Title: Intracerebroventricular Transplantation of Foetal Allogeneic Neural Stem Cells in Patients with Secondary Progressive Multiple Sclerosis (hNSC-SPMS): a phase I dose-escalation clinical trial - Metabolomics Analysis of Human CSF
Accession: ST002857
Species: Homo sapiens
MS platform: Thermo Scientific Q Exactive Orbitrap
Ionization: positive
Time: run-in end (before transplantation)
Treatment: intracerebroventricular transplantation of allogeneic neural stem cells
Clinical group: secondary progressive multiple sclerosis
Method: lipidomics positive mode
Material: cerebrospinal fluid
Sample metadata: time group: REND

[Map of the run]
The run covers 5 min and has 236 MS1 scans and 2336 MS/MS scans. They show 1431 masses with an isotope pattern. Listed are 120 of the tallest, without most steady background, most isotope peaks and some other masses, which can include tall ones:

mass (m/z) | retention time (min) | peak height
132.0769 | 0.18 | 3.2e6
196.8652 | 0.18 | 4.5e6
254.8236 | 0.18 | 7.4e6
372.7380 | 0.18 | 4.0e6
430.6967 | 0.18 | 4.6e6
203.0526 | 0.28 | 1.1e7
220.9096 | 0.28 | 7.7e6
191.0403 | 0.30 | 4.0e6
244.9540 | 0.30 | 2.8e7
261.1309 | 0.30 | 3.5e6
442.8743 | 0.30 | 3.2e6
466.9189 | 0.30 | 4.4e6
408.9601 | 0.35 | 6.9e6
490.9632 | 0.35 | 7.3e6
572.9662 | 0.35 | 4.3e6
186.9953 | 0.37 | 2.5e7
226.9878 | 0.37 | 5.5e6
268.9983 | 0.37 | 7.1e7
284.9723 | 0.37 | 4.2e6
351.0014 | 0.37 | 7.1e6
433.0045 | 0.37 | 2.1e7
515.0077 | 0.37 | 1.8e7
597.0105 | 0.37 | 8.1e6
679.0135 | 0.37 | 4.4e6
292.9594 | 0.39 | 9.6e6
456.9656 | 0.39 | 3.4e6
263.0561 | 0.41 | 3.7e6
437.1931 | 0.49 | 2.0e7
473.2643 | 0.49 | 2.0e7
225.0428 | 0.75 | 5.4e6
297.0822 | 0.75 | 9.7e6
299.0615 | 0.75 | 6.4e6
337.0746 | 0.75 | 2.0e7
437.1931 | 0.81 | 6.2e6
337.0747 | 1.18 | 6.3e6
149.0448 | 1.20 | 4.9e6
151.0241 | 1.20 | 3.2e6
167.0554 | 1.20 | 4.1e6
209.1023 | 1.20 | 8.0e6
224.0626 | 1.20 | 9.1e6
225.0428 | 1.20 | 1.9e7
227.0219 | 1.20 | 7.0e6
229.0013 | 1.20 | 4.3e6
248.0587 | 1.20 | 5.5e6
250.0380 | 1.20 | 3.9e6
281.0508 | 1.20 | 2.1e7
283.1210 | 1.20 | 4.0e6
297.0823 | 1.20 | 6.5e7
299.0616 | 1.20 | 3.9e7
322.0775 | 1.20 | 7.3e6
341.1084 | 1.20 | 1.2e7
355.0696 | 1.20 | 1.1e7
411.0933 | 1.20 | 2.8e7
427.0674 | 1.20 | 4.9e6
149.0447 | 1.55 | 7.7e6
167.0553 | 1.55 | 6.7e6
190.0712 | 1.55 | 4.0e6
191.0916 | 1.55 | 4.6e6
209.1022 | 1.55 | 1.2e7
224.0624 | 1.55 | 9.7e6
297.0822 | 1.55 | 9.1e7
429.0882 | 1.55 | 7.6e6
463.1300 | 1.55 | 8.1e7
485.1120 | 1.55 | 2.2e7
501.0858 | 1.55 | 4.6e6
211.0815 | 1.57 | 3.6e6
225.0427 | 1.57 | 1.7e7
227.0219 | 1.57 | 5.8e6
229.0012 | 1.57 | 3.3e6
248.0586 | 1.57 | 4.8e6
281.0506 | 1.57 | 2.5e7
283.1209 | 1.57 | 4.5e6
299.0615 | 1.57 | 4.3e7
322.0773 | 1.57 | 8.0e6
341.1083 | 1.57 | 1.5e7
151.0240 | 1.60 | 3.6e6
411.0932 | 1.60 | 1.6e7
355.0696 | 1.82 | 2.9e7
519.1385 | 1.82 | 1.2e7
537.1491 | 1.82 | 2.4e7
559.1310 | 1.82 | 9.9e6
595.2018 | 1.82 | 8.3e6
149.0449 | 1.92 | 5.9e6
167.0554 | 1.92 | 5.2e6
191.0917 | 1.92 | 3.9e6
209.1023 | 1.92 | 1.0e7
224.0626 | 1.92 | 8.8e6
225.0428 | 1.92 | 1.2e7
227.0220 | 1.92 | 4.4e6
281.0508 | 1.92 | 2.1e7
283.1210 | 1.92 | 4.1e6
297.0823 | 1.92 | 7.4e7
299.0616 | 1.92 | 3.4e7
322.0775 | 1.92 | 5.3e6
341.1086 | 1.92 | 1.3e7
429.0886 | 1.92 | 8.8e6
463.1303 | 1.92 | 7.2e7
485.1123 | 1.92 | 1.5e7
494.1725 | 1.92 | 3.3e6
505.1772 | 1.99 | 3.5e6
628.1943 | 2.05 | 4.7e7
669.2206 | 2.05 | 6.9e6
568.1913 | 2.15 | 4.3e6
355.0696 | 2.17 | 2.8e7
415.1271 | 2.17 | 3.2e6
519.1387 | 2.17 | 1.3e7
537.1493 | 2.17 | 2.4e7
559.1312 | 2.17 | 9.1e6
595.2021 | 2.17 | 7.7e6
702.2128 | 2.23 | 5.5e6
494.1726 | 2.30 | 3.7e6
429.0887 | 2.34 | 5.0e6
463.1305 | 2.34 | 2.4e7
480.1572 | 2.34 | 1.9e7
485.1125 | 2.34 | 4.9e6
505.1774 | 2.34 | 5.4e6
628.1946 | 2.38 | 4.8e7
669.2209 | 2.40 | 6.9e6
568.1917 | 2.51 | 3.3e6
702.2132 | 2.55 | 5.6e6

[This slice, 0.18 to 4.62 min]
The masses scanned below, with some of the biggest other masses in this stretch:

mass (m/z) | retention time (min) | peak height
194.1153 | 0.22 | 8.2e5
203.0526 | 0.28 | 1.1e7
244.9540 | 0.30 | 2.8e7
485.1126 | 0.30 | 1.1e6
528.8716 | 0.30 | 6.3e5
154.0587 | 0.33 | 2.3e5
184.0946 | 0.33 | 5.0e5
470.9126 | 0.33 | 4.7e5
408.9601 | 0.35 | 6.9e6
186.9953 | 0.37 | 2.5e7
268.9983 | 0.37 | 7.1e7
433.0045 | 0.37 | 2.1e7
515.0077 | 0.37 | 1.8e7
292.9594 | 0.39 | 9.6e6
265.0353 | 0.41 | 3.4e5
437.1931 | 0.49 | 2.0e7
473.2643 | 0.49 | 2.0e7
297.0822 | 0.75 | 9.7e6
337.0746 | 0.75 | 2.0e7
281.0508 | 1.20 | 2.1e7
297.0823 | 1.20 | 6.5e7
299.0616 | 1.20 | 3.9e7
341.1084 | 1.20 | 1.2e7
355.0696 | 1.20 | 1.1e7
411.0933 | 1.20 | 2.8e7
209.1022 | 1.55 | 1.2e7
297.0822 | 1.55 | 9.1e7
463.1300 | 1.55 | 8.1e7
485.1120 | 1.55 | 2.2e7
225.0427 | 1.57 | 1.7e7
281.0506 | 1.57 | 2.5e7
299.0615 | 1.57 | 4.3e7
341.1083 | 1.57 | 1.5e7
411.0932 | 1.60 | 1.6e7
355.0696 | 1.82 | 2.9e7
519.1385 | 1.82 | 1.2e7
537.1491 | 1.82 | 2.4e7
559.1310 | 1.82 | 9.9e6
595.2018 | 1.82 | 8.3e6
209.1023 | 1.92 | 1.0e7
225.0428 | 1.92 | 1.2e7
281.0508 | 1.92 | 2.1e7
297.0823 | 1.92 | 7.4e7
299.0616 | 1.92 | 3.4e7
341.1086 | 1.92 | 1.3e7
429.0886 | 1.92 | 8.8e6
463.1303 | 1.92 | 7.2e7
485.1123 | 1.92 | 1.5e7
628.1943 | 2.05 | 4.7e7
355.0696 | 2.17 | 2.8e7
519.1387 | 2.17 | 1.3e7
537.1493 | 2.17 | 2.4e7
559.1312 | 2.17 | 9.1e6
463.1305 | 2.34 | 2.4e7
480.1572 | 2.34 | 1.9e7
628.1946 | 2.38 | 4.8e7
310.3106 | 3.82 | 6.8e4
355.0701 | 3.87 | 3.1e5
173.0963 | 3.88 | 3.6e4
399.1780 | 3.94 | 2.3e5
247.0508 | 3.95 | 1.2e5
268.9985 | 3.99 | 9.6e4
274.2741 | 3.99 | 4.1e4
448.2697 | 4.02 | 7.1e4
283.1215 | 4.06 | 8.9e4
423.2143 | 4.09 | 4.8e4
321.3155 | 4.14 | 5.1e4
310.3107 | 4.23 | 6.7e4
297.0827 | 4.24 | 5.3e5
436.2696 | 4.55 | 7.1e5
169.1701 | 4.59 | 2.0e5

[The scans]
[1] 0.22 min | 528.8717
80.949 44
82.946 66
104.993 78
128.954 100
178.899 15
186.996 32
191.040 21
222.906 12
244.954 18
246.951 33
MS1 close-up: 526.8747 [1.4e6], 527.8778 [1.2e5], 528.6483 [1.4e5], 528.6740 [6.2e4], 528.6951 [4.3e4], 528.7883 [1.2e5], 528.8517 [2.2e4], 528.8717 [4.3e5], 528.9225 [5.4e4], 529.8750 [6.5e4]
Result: Reads as inorganic or metal-containing ion. Estimated probability 0.80. The spectrum may be mixed.

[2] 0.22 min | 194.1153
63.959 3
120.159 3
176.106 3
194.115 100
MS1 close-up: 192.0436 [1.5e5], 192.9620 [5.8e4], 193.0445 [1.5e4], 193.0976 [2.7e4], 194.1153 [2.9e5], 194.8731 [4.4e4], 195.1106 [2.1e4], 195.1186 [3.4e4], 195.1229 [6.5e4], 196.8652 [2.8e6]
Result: C9H17NNaO2+; most likely C9H17NO2 as [M+Na]+. No structure assigned.

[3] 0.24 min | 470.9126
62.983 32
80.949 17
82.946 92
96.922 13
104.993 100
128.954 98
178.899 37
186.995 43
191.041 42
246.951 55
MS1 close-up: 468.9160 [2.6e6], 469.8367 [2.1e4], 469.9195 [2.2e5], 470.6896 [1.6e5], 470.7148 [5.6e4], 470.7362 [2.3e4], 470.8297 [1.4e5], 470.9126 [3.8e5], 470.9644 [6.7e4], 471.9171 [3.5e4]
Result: Reads as inorganic or metal-containing ion. Estimated probability 0.80. The spectrum may be mixed.

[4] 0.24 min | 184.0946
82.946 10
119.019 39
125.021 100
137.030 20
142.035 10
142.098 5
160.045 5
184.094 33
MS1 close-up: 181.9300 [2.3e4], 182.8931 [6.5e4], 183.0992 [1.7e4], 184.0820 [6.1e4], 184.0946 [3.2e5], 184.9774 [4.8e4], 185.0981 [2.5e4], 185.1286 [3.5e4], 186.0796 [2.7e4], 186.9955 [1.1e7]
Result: [M+Na]+ of C7H15NO3, probably Carnitine, C[N+](C)(C)CC(O)CC(=O)O. Estimated probability 0.83.
Ranked candidates for C7H16NO3 [M+Na]+: 83% Carnitine, C[N+](C)(C)CC(O)CC(=O)O | 17% none of these
Peaks: 184.094 = C7H15NNaO3+ precursor | 125.021 = C4H6NaO3+ (loss of C3H9N)

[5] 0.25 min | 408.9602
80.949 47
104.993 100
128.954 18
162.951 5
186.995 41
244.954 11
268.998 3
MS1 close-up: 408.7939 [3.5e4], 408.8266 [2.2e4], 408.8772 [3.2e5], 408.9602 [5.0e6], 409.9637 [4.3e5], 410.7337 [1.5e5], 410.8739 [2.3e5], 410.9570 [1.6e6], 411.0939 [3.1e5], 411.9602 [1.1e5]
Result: Probably not a sample metabolite as such: salt cluster ion, C8H12O8ClNa6+. Estimated probability 0.95.

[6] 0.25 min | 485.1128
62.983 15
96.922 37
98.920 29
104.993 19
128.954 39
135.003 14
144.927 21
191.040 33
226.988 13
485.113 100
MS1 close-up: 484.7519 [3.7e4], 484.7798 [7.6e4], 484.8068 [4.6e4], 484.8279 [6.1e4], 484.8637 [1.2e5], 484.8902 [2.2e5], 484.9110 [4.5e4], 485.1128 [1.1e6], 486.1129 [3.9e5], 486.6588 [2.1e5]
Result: Ion formula probably C23H21F3N2NaO3S+. Another ion of the same compound would help confirm this.

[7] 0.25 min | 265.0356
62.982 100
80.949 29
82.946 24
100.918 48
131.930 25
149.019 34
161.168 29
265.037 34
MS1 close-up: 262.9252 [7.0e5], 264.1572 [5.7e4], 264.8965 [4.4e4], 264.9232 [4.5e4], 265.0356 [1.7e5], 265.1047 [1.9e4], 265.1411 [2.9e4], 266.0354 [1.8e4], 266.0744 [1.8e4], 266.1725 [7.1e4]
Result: Reads as inorganic or metal-containing ion. Estimated probability 0.80.

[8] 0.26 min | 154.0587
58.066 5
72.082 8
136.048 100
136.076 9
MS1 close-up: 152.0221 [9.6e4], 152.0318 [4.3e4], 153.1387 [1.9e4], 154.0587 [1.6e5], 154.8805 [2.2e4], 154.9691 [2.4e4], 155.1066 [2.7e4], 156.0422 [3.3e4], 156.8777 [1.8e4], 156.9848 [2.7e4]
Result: Ion formula probably C4H9N3NaO2+. Estimated probability 0.76. Likely class: Carboxylic acids and derivatives.
Ranked candidates for C4H9N3O2 [M+Na]+: 39% Creatine, CN(CC(=O)O)C(=N)N | 5% 3-(hydrazinylmethylideneamino)propanoic acid, NN=CNCCC(=O)O | 3% 3-amino-N-[(E)-hydroxyiminomethyl]propanamide, NCCC(=O)NC=NO | 53% none of these
Peaks: 136.048 = C4H7N3NaO+ (loss of H2O) | 58.066 = C3H8N+ (loss of CHN2NaO2)

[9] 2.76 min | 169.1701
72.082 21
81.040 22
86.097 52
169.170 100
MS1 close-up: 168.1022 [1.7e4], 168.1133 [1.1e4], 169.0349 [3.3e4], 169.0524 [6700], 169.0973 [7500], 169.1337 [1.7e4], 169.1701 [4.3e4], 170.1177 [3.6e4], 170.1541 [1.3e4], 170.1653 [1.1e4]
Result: C10H21N2+; most likely C10H20N2 as [M+H]+. No structure assigned. Estimated probability 0.79. The spectrum may be mixed.
Ranked candidates: 28% 4-Piperidinopiperidine, C1CCN(C2CCNCC2)CC1 as [M+H]+ | 3% 8-ethyl-8-aza-5-azoniaspiro[4.5]decane, CCN1CC[N+]2(CCCC2)CC1 as [M]+ | 3% 3-propan-2-yl-3-azabicyclo[3.2.1]octan-8-amine, CC(C)N1CC2CCC(C1)C2N as [M+H]+ | 66% none of these
Peaks: 169.170 = C10H21N2+ precursor | 86.097 = C5H12N+ (loss of C5H9N) | 72.082 = C4H10N+ (loss of C6H11N)

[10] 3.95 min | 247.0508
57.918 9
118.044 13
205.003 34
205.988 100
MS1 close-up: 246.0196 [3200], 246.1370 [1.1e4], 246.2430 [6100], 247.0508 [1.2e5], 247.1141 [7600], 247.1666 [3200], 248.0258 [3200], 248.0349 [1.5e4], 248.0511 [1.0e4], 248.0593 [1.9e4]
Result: Reads as inorganic or metal-containing ion. This scan alone may not settle the call. Estimated probability 0.78.

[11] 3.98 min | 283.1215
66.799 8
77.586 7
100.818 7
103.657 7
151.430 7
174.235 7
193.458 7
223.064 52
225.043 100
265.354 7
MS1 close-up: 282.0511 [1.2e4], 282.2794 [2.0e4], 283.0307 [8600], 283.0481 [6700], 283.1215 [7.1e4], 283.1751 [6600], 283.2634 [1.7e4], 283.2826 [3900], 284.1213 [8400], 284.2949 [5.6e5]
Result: Ion formula probably C14H20ClN2O2+. Estimated probability 0.54.
Ranked candidates for C14H19ClN2O2 [M+H]+: 11% Eprobemide, O=C(NCCCN1CCOCC1)c1ccc(Cl)cc1 | 89% none of these
Peaks: 225.043 = C10H10ClN2O2+ (loss of C4H10) | 223.064 = C11H12ClN2O+ (loss of C3H8O)

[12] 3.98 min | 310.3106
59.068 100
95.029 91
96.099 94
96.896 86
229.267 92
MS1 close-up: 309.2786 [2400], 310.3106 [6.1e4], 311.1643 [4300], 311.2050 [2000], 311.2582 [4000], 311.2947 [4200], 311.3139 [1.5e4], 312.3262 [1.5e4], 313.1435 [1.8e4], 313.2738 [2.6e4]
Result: Ion formula probably C20H40NO+. This scan alone may not settle the call. Much of the strong signal is not assigned to this ion.

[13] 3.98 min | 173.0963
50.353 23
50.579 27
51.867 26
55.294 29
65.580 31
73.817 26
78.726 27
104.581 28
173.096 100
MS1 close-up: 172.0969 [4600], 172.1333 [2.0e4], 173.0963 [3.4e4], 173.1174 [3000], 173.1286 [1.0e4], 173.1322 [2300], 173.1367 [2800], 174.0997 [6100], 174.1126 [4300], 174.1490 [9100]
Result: Ion formula probably C12H13O+. May be an in-source fragment. Much of the strong signal is not assigned to this ion.

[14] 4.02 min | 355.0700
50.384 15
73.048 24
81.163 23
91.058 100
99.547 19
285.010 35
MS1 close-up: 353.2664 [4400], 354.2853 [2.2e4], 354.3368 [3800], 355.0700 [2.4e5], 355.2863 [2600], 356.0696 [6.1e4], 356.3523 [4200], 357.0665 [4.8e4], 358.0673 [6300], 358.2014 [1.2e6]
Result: Reads as siloxane background ion. Estimated probability 0.95.

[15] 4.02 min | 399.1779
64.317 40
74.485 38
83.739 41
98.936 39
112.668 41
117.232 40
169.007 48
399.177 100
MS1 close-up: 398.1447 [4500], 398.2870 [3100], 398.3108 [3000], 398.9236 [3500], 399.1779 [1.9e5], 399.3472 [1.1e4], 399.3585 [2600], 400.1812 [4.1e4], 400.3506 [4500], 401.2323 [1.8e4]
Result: Composition C21H28NaO6+; not identified further. Another ion of the same compound would help confirm this. Much of the strong signal is not assigned to this ion.

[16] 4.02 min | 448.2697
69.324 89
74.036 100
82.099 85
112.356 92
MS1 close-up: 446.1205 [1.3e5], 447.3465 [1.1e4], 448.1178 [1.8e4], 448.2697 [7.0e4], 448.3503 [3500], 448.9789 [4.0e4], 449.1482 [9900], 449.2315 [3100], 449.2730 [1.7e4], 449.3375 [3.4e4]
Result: Ion formula probably C25H38NO6+. This scan alone may not settle the call. Much of the strong signal is not assigned to this ion.

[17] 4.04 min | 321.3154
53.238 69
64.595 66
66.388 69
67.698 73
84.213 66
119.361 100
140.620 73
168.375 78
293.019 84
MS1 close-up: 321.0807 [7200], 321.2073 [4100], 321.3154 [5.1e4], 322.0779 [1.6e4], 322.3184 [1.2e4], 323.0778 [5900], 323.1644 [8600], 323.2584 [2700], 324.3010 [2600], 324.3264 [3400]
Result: Composition C22H41O+; not identified further. Another ion of the same compound would help confirm this. Much of the strong signal is not assigned to this ion.

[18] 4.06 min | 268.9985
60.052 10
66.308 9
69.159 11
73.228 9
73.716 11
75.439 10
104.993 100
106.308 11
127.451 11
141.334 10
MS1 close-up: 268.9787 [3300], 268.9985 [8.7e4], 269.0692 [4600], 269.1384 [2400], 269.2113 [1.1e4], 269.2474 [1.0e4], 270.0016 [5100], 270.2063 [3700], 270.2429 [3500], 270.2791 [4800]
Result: Probably not a sample metabolite as such: salt cluster ion, C6H9O6Na4+. This scan alone may not settle the call. Estimated probability 0.95.

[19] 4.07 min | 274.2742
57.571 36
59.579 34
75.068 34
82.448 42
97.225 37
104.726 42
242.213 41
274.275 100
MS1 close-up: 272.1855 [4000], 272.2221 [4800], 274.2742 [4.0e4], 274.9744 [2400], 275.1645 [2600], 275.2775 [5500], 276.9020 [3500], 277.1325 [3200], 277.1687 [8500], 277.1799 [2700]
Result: Ion formula probably C16H36NO2+. This scan alone may not settle the call. Much of the strong signal is not assigned to this ion.

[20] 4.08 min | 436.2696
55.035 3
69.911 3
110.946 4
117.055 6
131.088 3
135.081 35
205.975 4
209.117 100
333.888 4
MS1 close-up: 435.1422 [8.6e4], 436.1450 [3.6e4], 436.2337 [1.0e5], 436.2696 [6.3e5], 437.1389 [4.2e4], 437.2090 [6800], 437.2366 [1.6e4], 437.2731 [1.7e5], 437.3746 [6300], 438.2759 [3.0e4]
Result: [M+NH4]+ of C24H34O6, probably CC(C)OCC(O)COc1ccc(C(C)(C)c2ccc(OCC(O)CO)cc2)cc1. Estimated probability 0.78. Likely class: Benzene and substituted derivatives.
Ranked candidates for C24H34O6 [M+NH4]+: 78% CC(C)OCC(O)COc1ccc(C(C)(C)c2ccc(OCC(O)CO)cc2)cc1 | 22% none of these
Peaks: 209.117 = C12H17O3+ | 135.081 = C9H11O+ | 117.055 = C5H9O3+

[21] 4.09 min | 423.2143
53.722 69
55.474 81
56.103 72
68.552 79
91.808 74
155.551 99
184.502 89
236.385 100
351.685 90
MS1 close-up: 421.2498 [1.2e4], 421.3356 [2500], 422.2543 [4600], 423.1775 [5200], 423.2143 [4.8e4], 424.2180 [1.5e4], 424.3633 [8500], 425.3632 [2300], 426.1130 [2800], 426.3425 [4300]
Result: Composition C24H32NaO5+; not identified further. Another ion of the same compound would help confirm this. Much of the strong signal is not assigned to this ion.

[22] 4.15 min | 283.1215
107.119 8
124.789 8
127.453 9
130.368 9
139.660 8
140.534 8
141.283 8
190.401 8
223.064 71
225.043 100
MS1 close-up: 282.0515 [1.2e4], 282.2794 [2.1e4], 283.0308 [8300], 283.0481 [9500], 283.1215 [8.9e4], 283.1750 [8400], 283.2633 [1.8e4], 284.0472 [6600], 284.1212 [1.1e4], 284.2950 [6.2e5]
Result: Reads as siloxane background ion. Estimated probability 0.95.

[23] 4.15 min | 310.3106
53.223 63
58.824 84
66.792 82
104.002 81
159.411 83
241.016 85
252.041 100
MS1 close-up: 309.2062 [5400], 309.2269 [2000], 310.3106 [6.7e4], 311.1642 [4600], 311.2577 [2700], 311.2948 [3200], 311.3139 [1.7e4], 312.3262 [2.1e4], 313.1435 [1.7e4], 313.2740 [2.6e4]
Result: Ion formula probably C20H40NO+. This scan alone may not settle the call. Much of the strong signal is not assigned to this ion.

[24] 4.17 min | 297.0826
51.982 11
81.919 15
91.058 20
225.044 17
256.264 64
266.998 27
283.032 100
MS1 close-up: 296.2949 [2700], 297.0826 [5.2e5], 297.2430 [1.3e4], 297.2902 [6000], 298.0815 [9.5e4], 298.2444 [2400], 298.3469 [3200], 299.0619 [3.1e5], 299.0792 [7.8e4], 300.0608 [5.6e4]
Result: Reads as metal adduct ion. Estimated probability 0.76.

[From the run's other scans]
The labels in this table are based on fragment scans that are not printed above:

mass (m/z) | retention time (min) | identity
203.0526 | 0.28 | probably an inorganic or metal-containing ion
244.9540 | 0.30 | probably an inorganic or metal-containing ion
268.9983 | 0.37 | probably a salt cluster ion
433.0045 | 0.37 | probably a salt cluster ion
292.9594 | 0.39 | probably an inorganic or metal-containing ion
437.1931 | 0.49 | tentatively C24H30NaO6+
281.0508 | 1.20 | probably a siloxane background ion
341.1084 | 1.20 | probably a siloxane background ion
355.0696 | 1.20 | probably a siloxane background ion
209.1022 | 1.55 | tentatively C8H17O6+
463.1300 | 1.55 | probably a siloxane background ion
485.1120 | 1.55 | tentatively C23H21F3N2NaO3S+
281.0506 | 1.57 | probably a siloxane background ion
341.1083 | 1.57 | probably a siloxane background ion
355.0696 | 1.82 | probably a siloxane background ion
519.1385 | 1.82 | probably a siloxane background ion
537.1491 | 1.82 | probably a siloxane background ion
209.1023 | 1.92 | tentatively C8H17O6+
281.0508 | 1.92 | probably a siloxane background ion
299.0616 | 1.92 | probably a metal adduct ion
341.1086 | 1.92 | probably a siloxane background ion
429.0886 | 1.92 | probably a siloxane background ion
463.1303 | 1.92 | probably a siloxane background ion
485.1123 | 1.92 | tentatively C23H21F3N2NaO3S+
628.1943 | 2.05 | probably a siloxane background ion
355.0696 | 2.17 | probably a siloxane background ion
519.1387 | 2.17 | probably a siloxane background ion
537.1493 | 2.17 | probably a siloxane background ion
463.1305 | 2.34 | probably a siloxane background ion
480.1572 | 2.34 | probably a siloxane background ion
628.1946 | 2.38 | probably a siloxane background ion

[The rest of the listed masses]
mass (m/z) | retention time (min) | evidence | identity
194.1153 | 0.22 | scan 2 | probably C9H17NO2 [M+Na]+
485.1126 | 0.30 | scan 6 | tentatively C23H21F3N2NaO3S+
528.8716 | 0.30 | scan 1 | probably an inorganic or metal-containing ion
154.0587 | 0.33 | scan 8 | tentatively C4H9N3NaO2+
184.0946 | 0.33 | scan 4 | likely Carnitine, C7H15NO3 [M+Na]+
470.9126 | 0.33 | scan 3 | probably an inorganic or metal-containing ion
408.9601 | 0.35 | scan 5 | probably a salt cluster ion
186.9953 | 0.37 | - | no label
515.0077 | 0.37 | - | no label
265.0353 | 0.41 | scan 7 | probably an inorganic or metal-containing ion
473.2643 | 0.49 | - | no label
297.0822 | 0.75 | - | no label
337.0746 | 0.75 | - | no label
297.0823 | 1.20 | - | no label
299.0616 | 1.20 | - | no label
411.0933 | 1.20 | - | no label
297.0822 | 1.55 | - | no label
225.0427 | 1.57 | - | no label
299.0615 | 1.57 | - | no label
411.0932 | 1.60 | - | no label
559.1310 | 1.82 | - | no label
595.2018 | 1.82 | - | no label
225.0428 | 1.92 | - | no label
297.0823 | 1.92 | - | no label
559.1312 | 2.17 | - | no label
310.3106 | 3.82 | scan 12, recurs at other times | tentatively C20H40NO+ (the spectrum may be mixed) (perhaps background, or a peak's tail)
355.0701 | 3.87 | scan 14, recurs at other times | probably a siloxane background ion (perhaps background, or a peak's tail)
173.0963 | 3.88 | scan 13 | tentatively C12H13O+ (the spectrum may be mixed)
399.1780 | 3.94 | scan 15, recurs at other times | probably C21H28NaO6+ (the spectrum may be mixed) (perhaps background, or a peak's tail)
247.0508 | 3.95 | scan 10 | probably an inorganic or metal-containing ion
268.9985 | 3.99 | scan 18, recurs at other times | probably a salt cluster ion (perhaps background, or a peak's tail)
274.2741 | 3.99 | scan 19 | tentatively C16H36NO2+ (the spectrum may be mixed)
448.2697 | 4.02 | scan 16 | tentatively C25H38NO6+ (the spectrum may be mixed)
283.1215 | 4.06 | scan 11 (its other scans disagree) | tentatively C14H20ClN2O2+
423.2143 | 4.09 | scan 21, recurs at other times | probably C24H32NaO5+ (the spectrum may be mixed) (perhaps background, or a peak's tail)
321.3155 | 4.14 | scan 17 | probably C22H41O+ (the spectrum may be mixed)
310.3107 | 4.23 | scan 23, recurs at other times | tentatively C20H40NO+ (the spectrum may be mixed) (perhaps background, or a peak's tail)
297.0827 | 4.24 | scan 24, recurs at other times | probably a metal adduct ion (perhaps background, or a peak's tail)
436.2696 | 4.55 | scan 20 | likely CC(C)OCC(O)COc1ccc(C(C)(C)c2ccc(OCC(O)CO)cc2)cc1, C24H34O6 [M+NH4]+, usually a lab contaminant
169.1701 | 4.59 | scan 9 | probably C10H20N2 [M+H]+ (the spectrum may be mixed)